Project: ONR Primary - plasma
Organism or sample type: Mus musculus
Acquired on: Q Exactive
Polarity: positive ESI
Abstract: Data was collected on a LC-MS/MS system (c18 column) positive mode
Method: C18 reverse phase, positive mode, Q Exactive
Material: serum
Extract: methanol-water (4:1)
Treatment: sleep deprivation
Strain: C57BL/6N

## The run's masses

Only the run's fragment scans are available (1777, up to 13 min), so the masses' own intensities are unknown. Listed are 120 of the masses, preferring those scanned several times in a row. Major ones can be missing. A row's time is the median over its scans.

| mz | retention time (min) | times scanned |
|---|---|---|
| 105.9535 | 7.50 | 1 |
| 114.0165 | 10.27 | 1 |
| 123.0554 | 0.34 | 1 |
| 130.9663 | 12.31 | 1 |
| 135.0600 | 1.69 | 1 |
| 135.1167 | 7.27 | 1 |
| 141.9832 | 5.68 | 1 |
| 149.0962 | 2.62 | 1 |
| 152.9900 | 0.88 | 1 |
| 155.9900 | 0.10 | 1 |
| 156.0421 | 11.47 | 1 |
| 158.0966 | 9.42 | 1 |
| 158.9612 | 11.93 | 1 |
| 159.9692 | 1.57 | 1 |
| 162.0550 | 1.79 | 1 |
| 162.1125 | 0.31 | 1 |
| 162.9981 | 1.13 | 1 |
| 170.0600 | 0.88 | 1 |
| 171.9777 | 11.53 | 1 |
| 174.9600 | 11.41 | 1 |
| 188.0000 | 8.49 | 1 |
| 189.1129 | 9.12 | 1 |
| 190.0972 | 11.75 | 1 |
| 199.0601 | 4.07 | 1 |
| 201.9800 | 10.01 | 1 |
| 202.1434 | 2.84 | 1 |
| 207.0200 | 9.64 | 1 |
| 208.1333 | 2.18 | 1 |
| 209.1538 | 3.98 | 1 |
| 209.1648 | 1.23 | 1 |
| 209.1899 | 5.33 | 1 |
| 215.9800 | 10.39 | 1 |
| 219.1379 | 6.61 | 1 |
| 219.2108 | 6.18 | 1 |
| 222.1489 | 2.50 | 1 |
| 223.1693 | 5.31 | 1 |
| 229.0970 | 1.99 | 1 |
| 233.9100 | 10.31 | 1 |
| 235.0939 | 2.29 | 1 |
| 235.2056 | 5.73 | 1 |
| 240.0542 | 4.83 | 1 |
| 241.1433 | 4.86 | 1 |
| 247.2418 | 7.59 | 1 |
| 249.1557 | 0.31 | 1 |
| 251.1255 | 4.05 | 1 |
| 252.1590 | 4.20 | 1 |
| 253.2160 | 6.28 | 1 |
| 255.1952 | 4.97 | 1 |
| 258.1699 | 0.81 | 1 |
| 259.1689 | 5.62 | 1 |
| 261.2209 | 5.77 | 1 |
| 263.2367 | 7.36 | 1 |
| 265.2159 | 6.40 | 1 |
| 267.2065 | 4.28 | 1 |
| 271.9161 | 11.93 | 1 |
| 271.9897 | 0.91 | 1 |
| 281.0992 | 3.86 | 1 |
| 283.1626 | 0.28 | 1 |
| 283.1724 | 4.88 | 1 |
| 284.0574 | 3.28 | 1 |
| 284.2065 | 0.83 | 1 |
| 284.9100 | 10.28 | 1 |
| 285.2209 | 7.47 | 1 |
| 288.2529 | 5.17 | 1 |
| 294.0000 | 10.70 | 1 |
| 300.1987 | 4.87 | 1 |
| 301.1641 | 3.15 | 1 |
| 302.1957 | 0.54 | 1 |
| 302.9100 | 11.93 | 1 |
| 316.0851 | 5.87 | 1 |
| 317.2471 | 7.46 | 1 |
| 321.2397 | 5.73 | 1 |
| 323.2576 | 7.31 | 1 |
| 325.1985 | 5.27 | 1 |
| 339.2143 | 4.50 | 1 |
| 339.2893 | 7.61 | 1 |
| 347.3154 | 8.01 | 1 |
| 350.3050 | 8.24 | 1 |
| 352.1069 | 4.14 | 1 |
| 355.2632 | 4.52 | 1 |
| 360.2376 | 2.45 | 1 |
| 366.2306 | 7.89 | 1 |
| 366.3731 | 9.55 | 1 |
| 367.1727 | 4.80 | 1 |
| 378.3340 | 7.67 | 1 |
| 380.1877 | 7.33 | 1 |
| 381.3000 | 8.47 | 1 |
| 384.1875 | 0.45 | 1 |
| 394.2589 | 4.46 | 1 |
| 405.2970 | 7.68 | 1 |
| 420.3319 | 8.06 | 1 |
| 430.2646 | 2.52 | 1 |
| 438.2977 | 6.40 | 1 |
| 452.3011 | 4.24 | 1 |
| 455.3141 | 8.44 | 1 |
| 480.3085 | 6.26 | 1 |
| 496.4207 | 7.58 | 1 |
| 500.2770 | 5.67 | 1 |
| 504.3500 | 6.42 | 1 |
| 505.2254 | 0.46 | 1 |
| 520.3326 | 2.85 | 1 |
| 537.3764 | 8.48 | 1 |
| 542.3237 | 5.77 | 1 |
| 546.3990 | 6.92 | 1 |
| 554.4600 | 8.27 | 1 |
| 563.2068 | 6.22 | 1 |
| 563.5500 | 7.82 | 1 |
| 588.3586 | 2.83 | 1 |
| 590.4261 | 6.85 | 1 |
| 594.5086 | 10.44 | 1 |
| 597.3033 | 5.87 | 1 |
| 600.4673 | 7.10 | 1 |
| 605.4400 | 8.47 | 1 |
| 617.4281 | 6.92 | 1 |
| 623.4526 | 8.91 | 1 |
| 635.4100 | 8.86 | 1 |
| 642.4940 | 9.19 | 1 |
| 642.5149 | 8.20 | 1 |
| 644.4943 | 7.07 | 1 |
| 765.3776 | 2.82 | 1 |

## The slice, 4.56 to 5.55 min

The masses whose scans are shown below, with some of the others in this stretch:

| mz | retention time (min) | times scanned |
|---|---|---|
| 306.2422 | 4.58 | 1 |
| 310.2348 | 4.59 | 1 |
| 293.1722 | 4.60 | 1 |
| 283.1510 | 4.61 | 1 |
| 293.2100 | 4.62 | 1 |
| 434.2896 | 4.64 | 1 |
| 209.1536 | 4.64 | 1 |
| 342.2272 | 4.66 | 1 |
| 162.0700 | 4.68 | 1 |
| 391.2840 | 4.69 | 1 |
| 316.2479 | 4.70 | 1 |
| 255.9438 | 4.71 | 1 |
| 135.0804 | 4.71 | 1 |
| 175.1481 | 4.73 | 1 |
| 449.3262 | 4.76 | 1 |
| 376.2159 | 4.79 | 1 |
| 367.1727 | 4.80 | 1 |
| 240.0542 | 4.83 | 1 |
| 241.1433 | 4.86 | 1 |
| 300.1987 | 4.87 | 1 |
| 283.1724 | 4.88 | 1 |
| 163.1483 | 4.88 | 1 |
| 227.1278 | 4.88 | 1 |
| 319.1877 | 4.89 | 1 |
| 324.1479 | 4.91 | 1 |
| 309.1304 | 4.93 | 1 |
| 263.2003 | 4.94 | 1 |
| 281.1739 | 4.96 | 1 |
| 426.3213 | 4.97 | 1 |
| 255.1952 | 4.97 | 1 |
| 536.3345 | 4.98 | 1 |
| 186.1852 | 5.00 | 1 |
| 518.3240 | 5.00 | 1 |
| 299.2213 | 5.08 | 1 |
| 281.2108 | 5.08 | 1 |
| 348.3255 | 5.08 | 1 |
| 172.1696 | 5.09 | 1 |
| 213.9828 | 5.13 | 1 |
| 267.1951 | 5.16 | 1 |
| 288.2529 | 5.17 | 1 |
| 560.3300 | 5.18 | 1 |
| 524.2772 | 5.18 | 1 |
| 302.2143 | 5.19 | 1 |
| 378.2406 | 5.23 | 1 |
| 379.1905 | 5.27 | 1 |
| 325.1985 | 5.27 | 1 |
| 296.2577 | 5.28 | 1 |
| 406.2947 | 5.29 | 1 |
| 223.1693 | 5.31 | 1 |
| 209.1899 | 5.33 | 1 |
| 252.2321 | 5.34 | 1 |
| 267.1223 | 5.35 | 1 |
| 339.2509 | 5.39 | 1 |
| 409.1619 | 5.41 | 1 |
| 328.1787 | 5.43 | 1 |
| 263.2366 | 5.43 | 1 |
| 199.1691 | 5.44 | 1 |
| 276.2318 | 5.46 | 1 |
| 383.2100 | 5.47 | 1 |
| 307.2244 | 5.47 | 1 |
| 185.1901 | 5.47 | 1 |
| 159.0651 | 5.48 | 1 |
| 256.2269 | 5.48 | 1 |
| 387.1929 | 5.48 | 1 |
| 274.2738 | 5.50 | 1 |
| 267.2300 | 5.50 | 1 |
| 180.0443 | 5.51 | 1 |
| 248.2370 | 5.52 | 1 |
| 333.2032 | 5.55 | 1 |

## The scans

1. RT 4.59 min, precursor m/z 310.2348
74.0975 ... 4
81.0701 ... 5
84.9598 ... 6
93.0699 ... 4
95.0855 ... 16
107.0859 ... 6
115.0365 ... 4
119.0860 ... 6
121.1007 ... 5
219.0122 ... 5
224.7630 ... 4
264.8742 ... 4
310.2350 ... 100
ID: By mass alone: 107.0859 C8H11+, 95.0855 C7H11+, 93.0699 C7H9+, 81.0701 C6H9+. No formula scored well. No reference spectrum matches.

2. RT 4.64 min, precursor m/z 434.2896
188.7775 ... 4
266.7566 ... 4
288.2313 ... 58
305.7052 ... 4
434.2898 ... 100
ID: Ion formula C25H40NO5+; adduct and structure open.
Peak formulas, by exact mass:
m/z 288.2313 C19H30NO+ (loss of C6H10O4)
m/z 434.2898 precursor

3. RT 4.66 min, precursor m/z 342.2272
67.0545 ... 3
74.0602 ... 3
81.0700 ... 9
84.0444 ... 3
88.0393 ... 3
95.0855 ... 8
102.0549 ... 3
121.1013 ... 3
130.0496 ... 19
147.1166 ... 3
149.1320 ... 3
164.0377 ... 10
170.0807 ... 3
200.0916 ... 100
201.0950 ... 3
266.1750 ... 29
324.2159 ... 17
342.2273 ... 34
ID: Ion formula probably C18H32NO5+.
Peak formulas, by exact mass:
m/z 81.0700 C6H9+
m/z 95.0855 C7H11+
m/z 130.0496 C5H8NO3+
m/z 200.0916 C9H14NO4+ (loss of C9H18O)
m/z 266.1750 C15H24NO3+ (loss of C3H8O2)
m/z 324.2159 C18H30NO4+ (loss of H2O)
m/z 342.2273 precursor

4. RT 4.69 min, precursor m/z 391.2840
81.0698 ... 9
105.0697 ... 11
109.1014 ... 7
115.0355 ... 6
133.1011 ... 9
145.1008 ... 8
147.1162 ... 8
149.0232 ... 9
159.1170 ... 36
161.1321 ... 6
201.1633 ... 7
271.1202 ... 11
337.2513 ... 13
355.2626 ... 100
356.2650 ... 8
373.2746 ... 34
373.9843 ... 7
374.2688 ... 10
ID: Ion formula C24H39O4+; adduct and structure open. Class: Steroids and steroid derivatives.
Peak formulas, by exact mass:
m/z 81.0698 C6H9+
m/z 105.0697 C8H9+
m/z 109.1014 C8H13+
m/z 133.1011 C10H13+
m/z 145.1008 C11H13+
m/z 147.1162 C11H15+
m/z 149.0232 C8H5O3+
m/z 159.1170 C12H15+
m/z 161.1321 C12H17+
m/z 201.1633 C15H21+ (loss of C9H18O4)
m/z 337.2513 C24H33O+ (loss of 3 H2O)
m/z 355.2626 C24H35O2+ (loss of 2 H2O)
m/z 373.2746 C24H37O3+ (loss of H2O)

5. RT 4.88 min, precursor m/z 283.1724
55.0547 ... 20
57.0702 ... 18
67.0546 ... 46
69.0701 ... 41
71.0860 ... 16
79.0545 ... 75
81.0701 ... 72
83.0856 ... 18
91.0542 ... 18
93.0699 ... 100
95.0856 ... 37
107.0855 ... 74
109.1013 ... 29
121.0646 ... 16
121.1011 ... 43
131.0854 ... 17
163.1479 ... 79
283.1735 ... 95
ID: Ion formula C16H27O2S+; adduct and structure open. Another ion of the same compound would help confirm this.
Peak formulas, by exact mass:
m/z 55.0547 C4H7+
m/z 57.0702 C4H9+
m/z 67.0546 C5H7+
m/z 69.0701 C5H9+
m/z 71.0860 C5H11+
m/z 79.0545 C6H7+
m/z 81.0701 C6H9+
m/z 83.0856 C6H11+
m/z 91.0542 C7H7+ (loss of C9H20O2S)
m/z 93.0699 C7H9+ (loss of C9H18O2S)
m/z 95.0856 C7H11+ (loss of C9H16O2S)
m/z 107.0855 C8H11+ (loss of C8H16O2S)
m/z 109.1013 C8H13+ (loss of C8H14O2S)
m/z 121.0646 C8H9O+ (loss of C8H18OS)
m/z 121.1011 C9H13+ (loss of C7H14O2S)
m/z 131.0854 C10H11+
m/z 163.1479 C12H19+ (loss of C4H8O2S)
m/z 283.1735 precursor

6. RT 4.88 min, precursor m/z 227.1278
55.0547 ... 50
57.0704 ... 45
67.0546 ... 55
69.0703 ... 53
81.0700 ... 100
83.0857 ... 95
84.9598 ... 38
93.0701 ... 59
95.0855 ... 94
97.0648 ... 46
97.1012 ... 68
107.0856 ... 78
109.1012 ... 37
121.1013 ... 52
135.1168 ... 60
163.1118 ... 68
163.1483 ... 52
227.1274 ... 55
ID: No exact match. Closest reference: Dodecanedioic acid, O=C(O)CCCCCCCCCCC(=O)O ([M+H-H2O]+ 213.1485), shifted by +13.9793 (+O -H2). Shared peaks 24, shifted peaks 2. That gives C12H19O4+. Likely change: CH2 oxidized to a carbonyl. Treat the relationship as a lead only.
Peak formulas, by exact mass:
m/z 55.0547 C4H7+ (loss of C8H12O4)
m/z 57.0704 C4H9+ (loss of C8H10O4)
m/z 67.0546 C5H7+ (loss of C7H12O4)
m/z 69.0703 C5H9+ (loss of C7H10O4)
m/z 81.0700 C6H9+ (loss of C6H10O4)
m/z 83.0857 C6H11+ (loss of C6H8O4)
m/z 93.0701 C7H9+ (loss of C5H10O4)
m/z 95.0855 C7H11+ (loss of C5H8O4)
m/z 97.0648 C6H9O+ (loss of C6H10O3)
m/z 97.1012 C7H13+ (loss of C5H6O4)
m/z 107.0856 C8H11+ (loss of C4H8O4)
m/z 109.1012 C8H13+ (loss of C4H6O4)
m/z 121.1013 C9H13+ (loss of C3H6O4)
m/z 135.1168 C10H15+ (loss of C2H4O4)
m/z 163.1118 C11H15O+ (loss of CH2O2 + H2O)
m/z 227.1274 precursor

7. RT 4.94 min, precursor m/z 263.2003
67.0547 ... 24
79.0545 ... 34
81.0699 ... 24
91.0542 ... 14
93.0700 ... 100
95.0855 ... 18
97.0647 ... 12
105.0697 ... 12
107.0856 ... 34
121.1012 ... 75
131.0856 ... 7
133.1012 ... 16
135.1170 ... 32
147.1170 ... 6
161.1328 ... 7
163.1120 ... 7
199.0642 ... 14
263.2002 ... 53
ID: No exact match. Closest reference: FA 18:3;O ([M+H-H2O]+ 277.2162), shifted by -14.0157 (-CH2). (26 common, 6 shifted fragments) That gives C17H27O2+. The formula is firmer than the structure.
Peak formulas, by exact mass:
m/z 67.0547 C5H7+ (loss of C12H20O2)
m/z 79.0545 C6H7+ (loss of C11H20O2)
m/z 81.0699 C6H9+ (loss of C11H18O2)
m/z 91.0542 C7H7+ (loss of C10H20O2)
m/z 93.0700 C7H9+ (loss of C10H18O2)
m/z 95.0855 C7H11+ (loss of C10H16O2)
m/z 97.0647 C6H9O+ (loss of C11H18O)
m/z 105.0697 C8H9+ (loss of C9H18O2)
m/z 107.0856 C8H11+ (loss of C9H16O2)
m/z 121.1012 C9H13+ (loss of C8H14O2)
m/z 131.0856 C10H11+ (loss of C7H16O2)
m/z 133.1012 C10H13+ (loss of C7H14O2)
m/z 135.1170 C10H15+ (loss of C7H12O2)
m/z 147.1170 C11H15+ (loss of C6H12O2)
m/z 161.1328 C12H17+ (loss of C5H10O2)
m/z 163.1120 C11H15O+ (loss of C6H12O)
m/z 263.2002 precursor

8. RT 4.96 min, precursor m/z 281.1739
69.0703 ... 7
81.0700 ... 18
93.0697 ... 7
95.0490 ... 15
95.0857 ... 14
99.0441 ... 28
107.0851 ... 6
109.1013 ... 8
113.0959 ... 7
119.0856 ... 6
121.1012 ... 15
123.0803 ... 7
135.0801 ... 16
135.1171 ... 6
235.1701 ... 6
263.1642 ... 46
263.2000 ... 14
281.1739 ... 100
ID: Ion formula C16H25O4+; adduct and structure open.
Peak formulas, by exact mass:
m/z 69.0703 C5H9+
m/z 81.0700 C6H9+
m/z 93.0697 C7H9+ (loss of C9H16O4)
m/z 95.0490 C6H7O+ (loss of C10H18O3)
m/z 95.0857 C7H11+ (loss of C9H14O4)
m/z 99.0441 C5H7O2+ (loss of C11H18O2)
m/z 107.0851 C8H11+ (loss of C8H14O4)
m/z 109.1013 C8H13+ (loss of C8H12O4)
m/z 113.0959 C7H13O+ (loss of C9H12O3)
m/z 119.0856 C9H11+ (loss of C7H14O4)
m/z 121.1012 C9H13+ (loss of C7H12O4)
m/z 123.0803 C8H11O+ (loss of C8H14O3)
m/z 135.0801 C9H11O+ (loss of C7H14O3)
m/z 135.1171 C10H15+ (loss of C6H10O4)
m/z 235.1701 C15H23O2+ (loss of CH2O2)
m/z 263.1642 C16H23O3+ (loss of H2O)
m/z 281.1739 precursor

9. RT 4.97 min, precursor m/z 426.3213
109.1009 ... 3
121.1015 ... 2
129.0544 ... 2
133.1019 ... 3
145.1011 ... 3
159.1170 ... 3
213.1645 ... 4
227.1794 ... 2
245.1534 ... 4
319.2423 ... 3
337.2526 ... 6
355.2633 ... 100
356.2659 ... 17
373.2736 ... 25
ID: C24H40O5, seen as [M+NH4]+. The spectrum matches cholic acid, C1CC(C(C)CCC(=O)O)C2(C)C(O)CC3C(C(O)CC4CC(O)CCC43C)C12 (MSI level 2). Compound class: Lipids and lipid-like molecules / Steroids and steroid derivatives.
Peak formulas, by exact mass:
m/z 121.1015 C9H13+
m/z 133.1019 C10H13+
m/z 145.1011 C11H13+
m/z 159.1170 C12H15+
m/z 213.1645 C16H21+
m/z 227.1794 C17H23+
m/z 337.2526 C24H33O+
m/z 355.2633 C24H35O2+
m/z 373.2736 C24H37O3+ (loss of 2 H2O + NH3)

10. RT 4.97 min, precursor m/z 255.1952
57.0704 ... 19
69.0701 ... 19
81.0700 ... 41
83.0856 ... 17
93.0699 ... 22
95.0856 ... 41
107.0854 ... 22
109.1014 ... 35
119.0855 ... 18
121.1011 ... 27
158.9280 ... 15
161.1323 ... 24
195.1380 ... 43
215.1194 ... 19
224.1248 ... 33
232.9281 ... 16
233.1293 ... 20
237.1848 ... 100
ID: Ion formula C15H27O3+; adduct and structure open.
Peak formulas, by exact mass:
m/z 57.0704 C4H9+ (loss of C11H18O3)
m/z 69.0701 C5H9+ (loss of C10H18O3)
m/z 81.0700 C6H9+ (loss of C9H18O3)
m/z 83.0856 C6H11+ (loss of C9H16O3)
m/z 93.0699 C7H9+ (loss of C8H18O3)
m/z 95.0856 C7H11+ (loss of C8H16O3)
m/z 107.0854 C8H11+ (loss of C7H16O3)
m/z 109.1014 C8H13+ (loss of C7H14O3)
m/z 119.0855 C9H11+
m/z 121.1011 C9H13+ (loss of C6H14O3)
m/z 161.1323 C12H17+
m/z 195.1380 C12H19O2+ (loss of C3H8O)
m/z 237.1848 C15H25O2+ (loss of H2O)

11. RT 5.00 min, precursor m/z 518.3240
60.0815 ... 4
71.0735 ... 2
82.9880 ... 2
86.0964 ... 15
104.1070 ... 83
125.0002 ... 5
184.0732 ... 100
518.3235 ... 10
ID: Lipid: LPC 18:3 (C26H48NO7P, [M+H]+).
Peak formulas, by exact mass:
m/z 86.0964 C5H12N+
m/z 104.1070 C5H14NO+
m/z 125.0002 C2H6O4P+
m/z 184.0732 C5H15NO4P+
m/z 518.3235 precursor

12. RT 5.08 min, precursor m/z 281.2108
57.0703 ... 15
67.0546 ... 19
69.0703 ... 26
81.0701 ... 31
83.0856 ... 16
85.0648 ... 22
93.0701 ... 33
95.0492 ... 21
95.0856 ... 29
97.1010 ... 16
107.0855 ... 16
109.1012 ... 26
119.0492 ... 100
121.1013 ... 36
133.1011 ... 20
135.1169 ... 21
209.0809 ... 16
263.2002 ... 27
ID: Ion formula C17H29O3+; adduct and structure open.
Peak formulas, by exact mass:
m/z 57.0703 C4H9+
m/z 67.0546 C5H7+
m/z 69.0703 C5H9+
m/z 81.0701 C6H9+
m/z 83.0856 C6H11+ (loss of C11H18O3)
m/z 85.0648 C5H9O+ (loss of C12H20O2)
m/z 93.0701 C7H9+ (loss of C10H20O3)
m/z 95.0492 C6H7O+ (loss of C11H22O2)
m/z 95.0856 C7H11+ (loss of C10H18O3)
m/z 97.1010 C7H13+ (loss of C10H16O3)
m/z 107.0855 C8H11+ (loss of C9H18O3)
m/z 109.1012 C8H13+ (loss of C9H16O3)
m/z 119.0492 C8H7O+
m/z 121.1013 C9H13+ (loss of C8H16O3)
m/z 133.1011 C10H13+ (loss of C7H16O3)
m/z 135.1169 C10H15+ (loss of C7H14O3)
m/z 263.2002 C17H27O2+ (loss of H2O)

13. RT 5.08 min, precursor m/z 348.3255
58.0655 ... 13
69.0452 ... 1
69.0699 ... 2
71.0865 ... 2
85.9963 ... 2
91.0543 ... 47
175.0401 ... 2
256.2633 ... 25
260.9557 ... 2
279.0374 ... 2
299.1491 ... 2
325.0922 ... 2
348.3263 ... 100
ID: Likely formula C23H42NO ([M]+, ion C23H42NO+). Class: Benzene and substituted derivatives.
Structure candidates for C23H42NO [M]+, most likely first:
CCCCCCCCCCCCC(O)C[N+](C)(C)Cc1ccccc1 (in silico), p=0.16
other, p=0.84
Peak formulas, by exact mass:
m/z 58.0655 C3H8N+
m/z 91.0543 C7H7+
m/z 256.2633 C16H34NO+ (loss of C7H8)
m/z 348.3263 precursor

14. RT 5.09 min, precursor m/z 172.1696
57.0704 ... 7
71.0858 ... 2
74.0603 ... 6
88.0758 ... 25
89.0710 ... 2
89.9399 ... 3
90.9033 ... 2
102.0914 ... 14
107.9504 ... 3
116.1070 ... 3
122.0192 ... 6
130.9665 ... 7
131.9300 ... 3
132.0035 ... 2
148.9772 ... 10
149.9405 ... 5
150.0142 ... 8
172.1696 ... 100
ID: Likely formula C10H21NO ([M+H]+, ion C10H22NO+).
Structure candidates for C10H21NO [M+H]+, most likely first:
Decanamide, CCCCCCCCCC(N)=O, p=0.48
other, p=0.52
Peak formulas, by exact mass:
m/z 57.0704 C4H9+ (loss of C6H13NO)
m/z 71.0858 C5H11+ (loss of C5H11NO)
m/z 74.0603 C3H8NO+ (loss of C7H14)
m/z 88.0758 C4H10NO+ (loss of C6H12)
m/z 102.0914 C5H12NO+ (loss of C5H10)
m/z 116.1070 C6H14NO+ (loss of C4H8)
m/z 172.1696 precursor

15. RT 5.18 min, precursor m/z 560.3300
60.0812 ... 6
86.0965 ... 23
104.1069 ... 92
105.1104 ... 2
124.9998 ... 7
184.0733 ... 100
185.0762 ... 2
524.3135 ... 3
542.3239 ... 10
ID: By mass alone: 104.1069 C5H14NO+, 86.0965 C5H12N+, 60.0812 C3H10N+. Commonly read as 104.1069 (choline), though other structures fit. Tentative formulas, best first: C26H52NNaO8P+ 0.18. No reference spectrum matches.

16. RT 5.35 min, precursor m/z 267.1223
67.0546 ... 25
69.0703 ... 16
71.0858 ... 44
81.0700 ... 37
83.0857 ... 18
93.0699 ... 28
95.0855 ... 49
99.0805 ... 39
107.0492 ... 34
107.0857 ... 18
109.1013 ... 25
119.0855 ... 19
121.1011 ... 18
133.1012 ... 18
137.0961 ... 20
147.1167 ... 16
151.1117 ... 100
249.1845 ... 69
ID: Ion formula C14H19O5+; adduct and structure open.
Peak formulas, by exact mass:
m/z 67.0546 C5H7+
m/z 69.0703 C5H9+ (loss of C9H10O5)
m/z 71.0858 C5H11+ (loss of C9H8O5)
m/z 81.0700 C6H9+ (loss of C8H10O5)
m/z 83.0857 C6H11+ (loss of C8H8O5)
m/z 93.0699 C7H9+ (loss of C7H10O5)
m/z 95.0855 C7H11+ (loss of C7H8O5)
m/z 99.0805 C6H11O+ (loss of C8H8O4)
m/z 107.0492 C7H7O+ (loss of C7H12O4)
m/z 107.0857 C8H11+ (loss of C6H8O5)
m/z 109.1013 C8H13+ (loss of C6H6O5)
m/z 119.0855 C9H11+ (loss of C5H8O5)
m/z 121.1011 C9H13+ (loss of C5H6O5)
m/z 133.1012 C10H13+ (loss of C4H6O5)
m/z 137.0961 C9H13O+ (loss of C5H6O4)
m/z 147.1167 C11H15+ (loss of C3H4O5)
m/z 151.1117 C10H15O+ (loss of C4H4O4)

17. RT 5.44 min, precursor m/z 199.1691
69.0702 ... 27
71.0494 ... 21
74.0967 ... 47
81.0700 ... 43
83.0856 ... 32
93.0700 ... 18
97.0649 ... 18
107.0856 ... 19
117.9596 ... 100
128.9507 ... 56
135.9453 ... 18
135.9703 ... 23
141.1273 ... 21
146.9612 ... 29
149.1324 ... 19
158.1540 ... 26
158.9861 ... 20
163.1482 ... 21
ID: Likely formula C12H22O2 ([M+H]+, ion C12H23O2+). Much of the strong signal is not assigned to this ion.

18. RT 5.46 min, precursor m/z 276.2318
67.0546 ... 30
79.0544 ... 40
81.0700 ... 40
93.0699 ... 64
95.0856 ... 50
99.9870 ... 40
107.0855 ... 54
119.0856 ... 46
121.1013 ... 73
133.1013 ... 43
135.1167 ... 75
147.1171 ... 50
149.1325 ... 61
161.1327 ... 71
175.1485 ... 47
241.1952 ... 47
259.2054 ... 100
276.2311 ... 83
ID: Ion formula C18H30NO+; adduct and structure open.
Peak formulas, by exact mass:
m/z 67.0546 C5H7+
m/z 79.0544 C6H7+ (loss of C12H23NO)
m/z 81.0700 C6H9+ (loss of C12H21NO)
m/z 93.0699 C7H9+ (loss of C11H21NO)
m/z 95.0856 C7H11+ (loss of C11H19NO)
m/z 107.0855 C8H11+ (loss of C10H19NO)
m/z 119.0856 C9H11+ (loss of C9H19NO)
m/z 121.1013 C9H13+ (loss of C9H17NO)
m/z 133.1013 C10H13+ (loss of C8H17NO)
m/z 135.1167 C10H15+ (loss of C8H15NO)
m/z 147.1171 C11H15+ (loss of C7H15NO)
m/z 149.1325 C11H17+ (loss of C7H13NO)
m/z 161.1327 C12H17+ (loss of C6H13NO)
m/z 175.1485 C13H19+ (loss of C5H11NO)
m/z 241.1952 C18H25+ (loss of H2O + NH3)
m/z 259.2054 C18H27O+ (loss of NH3)
m/z 276.2311 precursor

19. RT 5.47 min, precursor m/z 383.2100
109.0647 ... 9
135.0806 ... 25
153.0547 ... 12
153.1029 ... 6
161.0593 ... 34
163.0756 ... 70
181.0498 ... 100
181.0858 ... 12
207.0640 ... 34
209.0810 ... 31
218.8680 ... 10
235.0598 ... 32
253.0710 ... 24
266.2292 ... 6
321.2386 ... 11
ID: By mass alone: 153.1029 C8H13N2O+, 153.0547 C8H9O3+, 135.0806 C9H11O+, 109.0647 C7H9O+. No formula scored well. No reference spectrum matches.

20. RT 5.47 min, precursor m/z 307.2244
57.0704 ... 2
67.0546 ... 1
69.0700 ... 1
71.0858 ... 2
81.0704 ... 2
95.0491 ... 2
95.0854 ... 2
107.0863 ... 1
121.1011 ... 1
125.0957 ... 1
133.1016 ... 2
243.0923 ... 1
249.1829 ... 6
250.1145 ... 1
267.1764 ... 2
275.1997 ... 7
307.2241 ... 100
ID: Ion formula probably C17H32NaO3+. This scan alone may not settle the call.
Peak formulas, by exact mass:
m/z 57.0704 C4H9+
m/z 67.0546 C5H7+
m/z 69.0700 C5H9+
m/z 71.0858 C5H11+
m/z 81.0704 C6H9+
m/z 95.0491 C6H7O+
m/z 95.0854 C7H11+
m/z 107.0863 C8H11+
m/z 121.1011 C9H13+
m/z 125.0957 C8H13O+ (loss of C9H19NaO2)
m/z 133.1016 C10H13+
m/z 249.1829 C14H26NaO2+ (loss of C3H6O)
m/z 307.2241 precursor

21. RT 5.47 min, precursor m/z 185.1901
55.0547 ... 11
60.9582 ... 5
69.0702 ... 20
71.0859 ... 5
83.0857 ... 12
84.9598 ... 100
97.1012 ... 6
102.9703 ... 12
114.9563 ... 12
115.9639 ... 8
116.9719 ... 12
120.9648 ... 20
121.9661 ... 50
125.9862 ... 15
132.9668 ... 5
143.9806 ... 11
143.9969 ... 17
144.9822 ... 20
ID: Ion formula probably C12H25O+. Much of the strong signal is not assigned to this ion.

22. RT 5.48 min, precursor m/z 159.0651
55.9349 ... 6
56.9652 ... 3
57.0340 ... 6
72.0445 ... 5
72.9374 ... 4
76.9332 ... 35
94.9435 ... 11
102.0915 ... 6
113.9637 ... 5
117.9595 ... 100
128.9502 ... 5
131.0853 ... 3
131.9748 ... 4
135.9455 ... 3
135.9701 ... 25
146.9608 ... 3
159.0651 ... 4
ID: Ion formula probably C7H11O4+. This scan alone may not settle the call. Much of the strong signal is not assigned to this ion.

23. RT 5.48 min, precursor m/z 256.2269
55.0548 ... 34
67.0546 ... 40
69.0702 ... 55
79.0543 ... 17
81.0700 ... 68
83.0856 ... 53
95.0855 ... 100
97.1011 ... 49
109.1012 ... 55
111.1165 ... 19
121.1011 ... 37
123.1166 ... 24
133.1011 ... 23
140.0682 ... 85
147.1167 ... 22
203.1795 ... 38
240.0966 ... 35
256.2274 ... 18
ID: Likely formula C15H26O2 ([M+NH4]+, ion C15H30NO2+).
Peak formulas, by exact mass:
m/z 55.0548 C4H7+
m/z 67.0546 C5H7+ (loss of C10H23NO2)
m/z 69.0702 C5H9+ (loss of C10H21NO2)
m/z 79.0543 C6H7+
m/z 81.0700 C6H9+ (loss of C9H21NO2)
m/z 83.0856 C6H11+ (loss of C9H19NO2)
m/z 95.0855 C7H11+ (loss of C8H19NO2)
m/z 97.1011 C7H13+ (loss of C8H17NO2)
m/z 109.1012 C8H13+ (loss of C7H17NO2)
m/z 111.1165 C8H15+ (loss of C7H15NO2)
m/z 121.1011 C9H13+
m/z 123.1166 C9H15+ (loss of C6H15NO2)
m/z 133.1011 C10H13+
m/z 203.1795 C15H23+ (loss of 2 H2O + NH3)
m/z 256.2274 precursor

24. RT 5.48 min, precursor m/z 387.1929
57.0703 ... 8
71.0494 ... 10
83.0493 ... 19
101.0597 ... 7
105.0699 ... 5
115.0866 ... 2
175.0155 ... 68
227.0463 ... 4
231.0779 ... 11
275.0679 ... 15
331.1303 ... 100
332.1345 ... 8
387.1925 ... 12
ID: Ion formula probably C21H27N2O5+.
Peak formulas, by exact mass:
m/z 57.0703 C4H9+
m/z 71.0494 C4H7O+
m/z 83.0493 C5H7O+
m/z 101.0597 C5H9O2+
m/z 105.0699 C8H9+
m/z 331.1303 C17H19N2O5+ (loss of C4H8)
m/z 387.1925 precursor

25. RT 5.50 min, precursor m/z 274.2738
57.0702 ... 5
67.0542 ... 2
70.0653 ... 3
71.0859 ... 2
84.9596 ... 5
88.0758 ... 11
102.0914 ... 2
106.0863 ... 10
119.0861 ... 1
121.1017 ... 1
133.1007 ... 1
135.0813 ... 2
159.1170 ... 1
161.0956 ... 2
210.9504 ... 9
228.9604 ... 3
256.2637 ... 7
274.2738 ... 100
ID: Ion formula C16H36NO2+; adduct and structure open.
Peak formulas, by exact mass:
m/z 57.0702 C4H9+
m/z 67.0542 C5H7+
m/z 71.0859 C5H11+
m/z 121.1017 C9H13+
m/z 256.2637 C16H34NO+ (loss of H2O)
m/z 274.2738 precursor

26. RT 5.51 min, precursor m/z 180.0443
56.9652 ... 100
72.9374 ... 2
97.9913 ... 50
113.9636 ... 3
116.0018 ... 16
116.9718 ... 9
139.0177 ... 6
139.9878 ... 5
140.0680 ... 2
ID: Likely calcium adduct ion: CaC6H10N3O+.

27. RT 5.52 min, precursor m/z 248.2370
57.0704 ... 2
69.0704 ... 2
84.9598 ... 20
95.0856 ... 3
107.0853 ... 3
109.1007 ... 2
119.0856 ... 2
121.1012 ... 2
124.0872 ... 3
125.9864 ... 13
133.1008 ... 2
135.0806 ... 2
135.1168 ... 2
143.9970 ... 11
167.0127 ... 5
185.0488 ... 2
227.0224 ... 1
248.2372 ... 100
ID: Ion formula probably C17H30N+. Another ion of the same compound would help confirm this.

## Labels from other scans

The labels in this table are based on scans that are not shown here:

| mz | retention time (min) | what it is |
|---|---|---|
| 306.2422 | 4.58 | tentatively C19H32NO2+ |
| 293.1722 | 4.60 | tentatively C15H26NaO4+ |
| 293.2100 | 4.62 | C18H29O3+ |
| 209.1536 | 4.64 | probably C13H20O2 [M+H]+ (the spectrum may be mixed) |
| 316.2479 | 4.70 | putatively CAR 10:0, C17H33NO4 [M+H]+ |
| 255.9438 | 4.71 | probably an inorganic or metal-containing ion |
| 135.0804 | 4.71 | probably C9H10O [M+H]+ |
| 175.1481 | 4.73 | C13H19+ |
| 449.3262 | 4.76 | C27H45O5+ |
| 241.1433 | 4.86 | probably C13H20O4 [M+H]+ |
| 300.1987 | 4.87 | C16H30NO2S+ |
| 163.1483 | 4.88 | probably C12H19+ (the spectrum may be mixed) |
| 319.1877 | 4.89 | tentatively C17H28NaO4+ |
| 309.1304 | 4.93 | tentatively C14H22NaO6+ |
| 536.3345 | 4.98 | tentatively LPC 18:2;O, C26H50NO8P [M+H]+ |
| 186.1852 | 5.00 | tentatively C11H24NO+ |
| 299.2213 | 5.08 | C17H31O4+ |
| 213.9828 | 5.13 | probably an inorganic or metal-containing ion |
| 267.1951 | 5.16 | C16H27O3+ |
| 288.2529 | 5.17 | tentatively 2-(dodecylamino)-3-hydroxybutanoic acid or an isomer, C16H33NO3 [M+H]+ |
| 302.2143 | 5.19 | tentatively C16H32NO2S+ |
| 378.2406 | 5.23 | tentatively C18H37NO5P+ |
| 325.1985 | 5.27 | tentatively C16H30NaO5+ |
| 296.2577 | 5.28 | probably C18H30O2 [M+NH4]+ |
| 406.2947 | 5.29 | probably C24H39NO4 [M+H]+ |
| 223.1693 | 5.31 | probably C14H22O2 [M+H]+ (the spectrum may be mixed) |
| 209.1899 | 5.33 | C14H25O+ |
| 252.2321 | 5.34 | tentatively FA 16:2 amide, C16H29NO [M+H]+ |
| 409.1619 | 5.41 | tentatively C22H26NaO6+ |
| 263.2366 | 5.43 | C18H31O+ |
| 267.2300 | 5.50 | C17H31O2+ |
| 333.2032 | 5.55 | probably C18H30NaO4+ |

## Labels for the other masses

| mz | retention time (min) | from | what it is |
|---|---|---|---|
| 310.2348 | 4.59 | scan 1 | unassigned |
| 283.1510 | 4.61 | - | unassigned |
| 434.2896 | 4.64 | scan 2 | C25H40NO5+ |
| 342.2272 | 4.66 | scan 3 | tentatively C18H32NO5+ |
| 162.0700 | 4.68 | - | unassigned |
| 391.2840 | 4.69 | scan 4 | C24H39O4+ |
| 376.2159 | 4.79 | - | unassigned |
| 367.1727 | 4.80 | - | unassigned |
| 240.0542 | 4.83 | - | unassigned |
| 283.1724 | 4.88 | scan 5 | probably C16H27O2S+ |
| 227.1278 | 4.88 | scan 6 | C12H19O4+ |
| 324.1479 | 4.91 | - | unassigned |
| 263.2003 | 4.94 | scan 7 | C17H27O2+ |
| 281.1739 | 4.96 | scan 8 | C16H25O4+ |
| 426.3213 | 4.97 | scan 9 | putatively cholic acid, C24H40O5 [M+NH4]+ |
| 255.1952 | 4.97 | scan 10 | C15H27O3+ |
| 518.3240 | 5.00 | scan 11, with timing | LPC 18:3, C26H48NO7P [M+H]+, though it may just be [M+H-H2O]+ of the molecule that gives 536.3345 (tentatively LPC 18:2;O) |
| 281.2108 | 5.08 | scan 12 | C17H29O3+ |
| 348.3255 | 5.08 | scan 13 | probably C23H42NO [M]+ |
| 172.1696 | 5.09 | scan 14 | probably C10H21NO [M+H]+ |
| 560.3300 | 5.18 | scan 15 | unassigned |
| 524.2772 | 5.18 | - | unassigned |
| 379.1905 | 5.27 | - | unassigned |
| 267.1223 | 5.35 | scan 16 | C14H19O5+ |
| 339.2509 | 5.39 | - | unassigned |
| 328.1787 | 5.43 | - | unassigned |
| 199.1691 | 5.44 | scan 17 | probably C12H22O2 [M+H]+ (the spectrum may be mixed) |
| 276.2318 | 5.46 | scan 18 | C18H30NO+ |
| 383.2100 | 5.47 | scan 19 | unassigned |
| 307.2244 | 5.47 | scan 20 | tentatively C17H32NaO3+ |
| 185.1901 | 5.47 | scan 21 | tentatively C12H25O+ (the spectrum may be mixed) |
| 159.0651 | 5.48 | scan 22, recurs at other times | tentatively C7H11O4+ (the spectrum may be mixed) (perhaps background, or a peak's tail) |
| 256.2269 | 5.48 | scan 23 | probably C15H26O2 [M+NH4]+ |
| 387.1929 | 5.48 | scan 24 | tentatively C21H27N2O5+ |
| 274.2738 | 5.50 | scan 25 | C16H36NO2+ |
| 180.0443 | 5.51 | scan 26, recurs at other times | probably a calcium adduct ion (perhaps background, or a peak's tail) |
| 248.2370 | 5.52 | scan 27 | tentatively C17H30N+ |